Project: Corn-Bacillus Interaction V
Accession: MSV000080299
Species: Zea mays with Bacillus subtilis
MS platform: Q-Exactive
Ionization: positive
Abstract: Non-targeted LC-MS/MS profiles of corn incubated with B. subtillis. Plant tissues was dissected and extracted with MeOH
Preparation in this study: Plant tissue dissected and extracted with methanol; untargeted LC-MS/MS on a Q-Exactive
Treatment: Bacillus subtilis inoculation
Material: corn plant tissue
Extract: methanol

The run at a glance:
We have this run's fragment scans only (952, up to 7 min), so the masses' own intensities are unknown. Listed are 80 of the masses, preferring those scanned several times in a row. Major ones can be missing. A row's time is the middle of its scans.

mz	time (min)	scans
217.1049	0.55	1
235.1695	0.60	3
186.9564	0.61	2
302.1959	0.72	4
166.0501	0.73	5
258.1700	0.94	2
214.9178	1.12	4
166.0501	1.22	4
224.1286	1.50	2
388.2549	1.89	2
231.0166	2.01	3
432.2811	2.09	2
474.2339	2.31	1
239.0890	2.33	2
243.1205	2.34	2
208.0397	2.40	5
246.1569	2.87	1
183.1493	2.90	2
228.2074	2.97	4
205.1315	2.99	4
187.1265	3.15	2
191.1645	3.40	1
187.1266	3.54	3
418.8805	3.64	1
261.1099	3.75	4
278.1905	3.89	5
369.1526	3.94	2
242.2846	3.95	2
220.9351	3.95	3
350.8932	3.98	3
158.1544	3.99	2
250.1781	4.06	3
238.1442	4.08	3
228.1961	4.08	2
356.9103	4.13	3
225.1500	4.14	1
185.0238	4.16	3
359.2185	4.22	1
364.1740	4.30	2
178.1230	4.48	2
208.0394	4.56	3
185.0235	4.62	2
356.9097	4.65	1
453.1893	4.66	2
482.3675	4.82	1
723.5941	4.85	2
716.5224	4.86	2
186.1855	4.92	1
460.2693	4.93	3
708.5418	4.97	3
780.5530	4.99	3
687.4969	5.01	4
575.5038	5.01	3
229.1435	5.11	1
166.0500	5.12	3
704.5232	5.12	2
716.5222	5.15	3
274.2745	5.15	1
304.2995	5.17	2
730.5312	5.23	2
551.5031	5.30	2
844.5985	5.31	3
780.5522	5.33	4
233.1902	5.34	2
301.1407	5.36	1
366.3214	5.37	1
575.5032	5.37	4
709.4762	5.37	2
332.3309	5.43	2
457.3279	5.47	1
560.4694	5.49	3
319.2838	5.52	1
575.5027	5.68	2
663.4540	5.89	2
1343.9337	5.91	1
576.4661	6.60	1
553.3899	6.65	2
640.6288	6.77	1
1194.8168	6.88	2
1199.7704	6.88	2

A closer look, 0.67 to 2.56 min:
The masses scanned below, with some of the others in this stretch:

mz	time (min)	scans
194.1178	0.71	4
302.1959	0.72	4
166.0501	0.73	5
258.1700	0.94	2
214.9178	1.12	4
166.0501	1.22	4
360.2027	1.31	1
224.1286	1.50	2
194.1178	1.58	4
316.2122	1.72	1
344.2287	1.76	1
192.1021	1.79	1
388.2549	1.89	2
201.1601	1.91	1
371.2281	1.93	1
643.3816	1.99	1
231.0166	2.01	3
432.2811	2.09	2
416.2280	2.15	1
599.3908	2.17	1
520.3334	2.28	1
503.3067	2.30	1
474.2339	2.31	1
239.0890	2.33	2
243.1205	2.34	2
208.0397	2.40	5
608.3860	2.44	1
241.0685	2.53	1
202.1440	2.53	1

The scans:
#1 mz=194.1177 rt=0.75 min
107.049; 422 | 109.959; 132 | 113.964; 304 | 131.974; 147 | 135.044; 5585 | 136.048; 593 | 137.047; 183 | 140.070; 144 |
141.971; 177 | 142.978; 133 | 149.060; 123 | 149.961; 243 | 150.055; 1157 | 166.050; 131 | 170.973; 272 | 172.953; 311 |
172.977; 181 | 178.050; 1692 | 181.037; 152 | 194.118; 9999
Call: The ion is C11H16NO2+.
Fragment ions: 107.049 C7H7O+ loss of C4H9NO; 135.044 C8H7O2+ loss of C3H9N; 150.055 C8H8NO2+ loss of C3H8; 194.118 C11H16NO2+ precursor

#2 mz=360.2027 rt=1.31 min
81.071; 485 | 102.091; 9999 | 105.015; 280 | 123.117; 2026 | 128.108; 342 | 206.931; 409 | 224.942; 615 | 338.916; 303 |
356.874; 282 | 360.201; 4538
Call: C17H30NO7+; most likely C17H29NO7 as [M+H]+. No structure assigned.
Structure candidates for C17H29NO7 [M+H]+, most likely first: CC1(C)CC(OC(=O)CC(CC(=O)O)C(=O)O)CC(C)(C)N1CCO (in silico): 0.13; not listed: 0.87
Fragment ions: 81.071 C6H9+; 102.091 C5H12NO+; 123.117 C9H15+; 360.201 C17H30NO7+ precursor

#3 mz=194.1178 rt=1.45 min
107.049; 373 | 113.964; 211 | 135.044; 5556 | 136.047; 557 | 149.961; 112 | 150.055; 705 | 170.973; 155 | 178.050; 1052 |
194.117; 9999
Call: The ion is C11H16NO2+.
Structure candidates for C11H16NO2 [M]+, most likely first: (4-carboxyphenyl)methyl-trimethylazanium, C[N+](C)(C)Cc1ccc(C(=O)O)cc1: 0.15; C[N+](C)(C)CC(=O)c1ccc(O)cc1 (in silico): 0.07; not listed: 0.78
Fragment ions: 107.049 C7H7O+ loss of C4H9NO; 135.044 C8H7O2+ loss of C3H9N; 150.055 C8H8NO2+ loss of C3H8; 194.117 C11H16NO2+ precursor

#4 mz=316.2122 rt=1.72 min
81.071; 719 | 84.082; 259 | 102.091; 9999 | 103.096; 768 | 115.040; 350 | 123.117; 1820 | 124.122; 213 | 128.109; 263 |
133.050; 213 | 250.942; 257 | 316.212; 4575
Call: C16H30NO5+; most likely C16H29NO5 as [M+H]+. No structure assigned. Class: Fatty Acyls.
Structure candidates for C16H29NO5 [M+H]+, most likely first: COC(=O)CCC(=O)OCCN1C(C)(C)CC(O)CC1(C)C: 0.11; CC1(C)CC(OC(=O)CCCC(=O)O)CC(C)(C)N1CCO (in silico): 0.03; COC(=O)CCC(=O)OC1CC(C)(C)N(CCO)C(C)(C)C1 (in silico): 0.03; not listed: 0.83
Fragment ions: 81.071 C6H9+; 102.091 C5H12NO+; 123.117 C9H15+ loss of C7H15NO5; 316.212 C16H30NO5+ precursor

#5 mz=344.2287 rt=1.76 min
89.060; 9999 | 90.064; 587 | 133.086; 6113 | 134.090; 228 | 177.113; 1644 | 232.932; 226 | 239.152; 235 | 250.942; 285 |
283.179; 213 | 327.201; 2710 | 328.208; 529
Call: Best structure, with high confidence: heptaethylene glycol, OCCOCCOCCOCCOCCOCCOCCO (C14H30O8, [M+NH4]+). Class: Organooxygen compounds.
Structure candidates for C14H30O8 [M+NH4]+, most likely first: heptaethylene glycol, OCCOCCOCCOCCOCCOCCOCCO: 0.96; not listed: 0.04
Fragment ions: 89.060 C4H9O2+ (piece *CCOCCO); 133.086 C6H13O3+ (piece *CCOCCOCCO); 177.113 C8H17O4+ (piece *CCOCCOCCOCCO); 327.201 C14H31O8+ loss of NH3

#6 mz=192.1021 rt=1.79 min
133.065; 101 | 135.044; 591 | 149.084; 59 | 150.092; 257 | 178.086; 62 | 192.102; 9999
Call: The ion is C11H14NO2+.
Fragment ions: 133.065 C9H9O+ loss of C2H5NO; 135.044 C8H7O2+ loss of C3H7N; 150.092 C9H12NO+ loss of C2H2O; 178.086 C10H12NO2+ loss of CH2; 192.102 C11H14NO2+ precursor

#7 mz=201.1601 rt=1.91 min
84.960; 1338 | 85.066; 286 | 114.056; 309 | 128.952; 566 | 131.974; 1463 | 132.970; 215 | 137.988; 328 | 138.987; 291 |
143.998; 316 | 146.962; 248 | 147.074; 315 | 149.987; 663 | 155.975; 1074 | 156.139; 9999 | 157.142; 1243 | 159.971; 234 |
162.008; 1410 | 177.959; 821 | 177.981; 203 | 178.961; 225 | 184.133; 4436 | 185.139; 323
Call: The ion is C10H21N2O2+.
Fragment ions: 156.139 C9H18NO+ loss of CH3NO; 184.133 C10H18NO2+ loss of NH3

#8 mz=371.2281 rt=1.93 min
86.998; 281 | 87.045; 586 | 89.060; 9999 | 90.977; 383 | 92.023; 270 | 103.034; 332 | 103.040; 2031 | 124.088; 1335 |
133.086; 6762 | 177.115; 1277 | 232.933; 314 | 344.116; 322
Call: Likely Octaethylene glycol, OCCOCCOCCOCCOCCOCCOCCOCCO (C16H34O9, [M+H]+). Class: Organooxygen compounds.
Structure candidates for C16H34O9 [M+H]+, most likely first: Octaethylene glycol, OCCOCCOCCOCCOCCOCCOCCOCCO: 0.90; not listed: 0.10
Fragment ions: 87.045 C4H7O2+; 89.060 C4H9O2+ (piece *CCOCCO); 133.086 C6H13O3+ (piece *CCOCCOCCO)

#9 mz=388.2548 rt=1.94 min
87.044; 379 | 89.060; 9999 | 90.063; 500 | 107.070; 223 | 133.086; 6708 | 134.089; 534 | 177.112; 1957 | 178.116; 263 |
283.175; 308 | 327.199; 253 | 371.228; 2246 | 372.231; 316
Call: Appears at about the same time as scan 8, and together they fit one molecule, C16H34O9, as [M+H]+ there and [M+NH4]+ here. Best structure, with high confidence: Octaethylene glycol, OCCOCCOCCOCCOCCOCCOCCOCCO (C16H34O9, [M+NH4]+). Class: Organooxygen compounds.
Structure candidates for C16H34O9 [M+NH4]+, most likely first: Octaethylene glycol, OCCOCCOCCOCCOCCOCCOCCOCCO: 0.90; not listed: 0.10
Fragment ions: 89.060 C4H9O2+ (piece *CCOCCO); 133.086 C6H13O3+ (piece *CCOCCOCCO); 177.112 C8H17O4+ (piece *CCOCCOCCOCCO); 371.228 C16H35O9+ loss of NH3

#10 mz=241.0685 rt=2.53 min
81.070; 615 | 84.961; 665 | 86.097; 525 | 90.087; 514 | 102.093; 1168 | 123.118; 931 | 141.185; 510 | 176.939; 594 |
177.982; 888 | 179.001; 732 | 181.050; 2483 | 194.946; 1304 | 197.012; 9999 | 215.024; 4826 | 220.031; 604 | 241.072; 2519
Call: Ion formula probably C9H14NaO6+. A better scan would help confirm this. Much of the strong signal is not assigned to this ion.

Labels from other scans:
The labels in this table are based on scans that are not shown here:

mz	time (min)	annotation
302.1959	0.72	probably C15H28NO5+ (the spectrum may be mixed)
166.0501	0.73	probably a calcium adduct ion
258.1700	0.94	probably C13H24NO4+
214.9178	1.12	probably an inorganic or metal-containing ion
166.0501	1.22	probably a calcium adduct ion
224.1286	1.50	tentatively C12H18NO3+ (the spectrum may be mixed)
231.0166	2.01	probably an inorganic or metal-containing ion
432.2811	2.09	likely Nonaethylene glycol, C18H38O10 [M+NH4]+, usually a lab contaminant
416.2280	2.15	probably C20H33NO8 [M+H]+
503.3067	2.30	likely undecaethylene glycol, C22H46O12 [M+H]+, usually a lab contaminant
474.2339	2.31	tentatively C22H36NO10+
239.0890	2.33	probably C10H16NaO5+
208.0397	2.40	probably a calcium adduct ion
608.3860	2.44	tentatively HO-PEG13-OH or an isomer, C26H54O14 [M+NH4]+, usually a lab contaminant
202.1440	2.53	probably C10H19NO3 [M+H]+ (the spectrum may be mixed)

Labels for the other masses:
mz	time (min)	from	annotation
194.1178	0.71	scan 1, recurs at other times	C11H16NO2+ (perhaps background, or a peak's tail)
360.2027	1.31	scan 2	probably C17H29NO7 [M+H]+
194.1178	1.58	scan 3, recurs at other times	C11H16NO2+ (perhaps background, or a peak's tail)
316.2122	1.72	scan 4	probably C16H29NO5 [M+H]+
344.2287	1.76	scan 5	heptaethylene glycol, C14H30O8 [M+NH4]+, usually a lab contaminant
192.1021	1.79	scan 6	C11H14NO2+
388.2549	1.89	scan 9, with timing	probably [M+NH4]+ of the molecule that gives 371.2281 (likely Octaethylene glycol), usually a lab contaminant
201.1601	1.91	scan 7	C10H21N2O2+
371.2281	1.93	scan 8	likely Octaethylene glycol, C16H34O9 [M+H]+, usually a lab contaminant
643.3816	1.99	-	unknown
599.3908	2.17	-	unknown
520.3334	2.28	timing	probably [M+NH4]+ of the molecule that gives 503.3067 (likely undecaethylene glycol), usually a lab contaminant
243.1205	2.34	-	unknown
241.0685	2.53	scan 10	tentatively C9H14NaO6+ (the spectrum may be mixed)

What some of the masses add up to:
- At 1.93 min, 2 masses probably come from one molecule, likely Octaethylene glycol (C16H34O9), usually a lab contaminant: 371.2281 [M+H]+ and 388.2549 [M+NH4]+.
- At 2.30 min, 2 masses probably come from one molecule, likely undecaethylene glycol (C22H46O12), usually a lab contaminant: 503.3067 [M+H]+ and 520.3334 [M+NH4]+.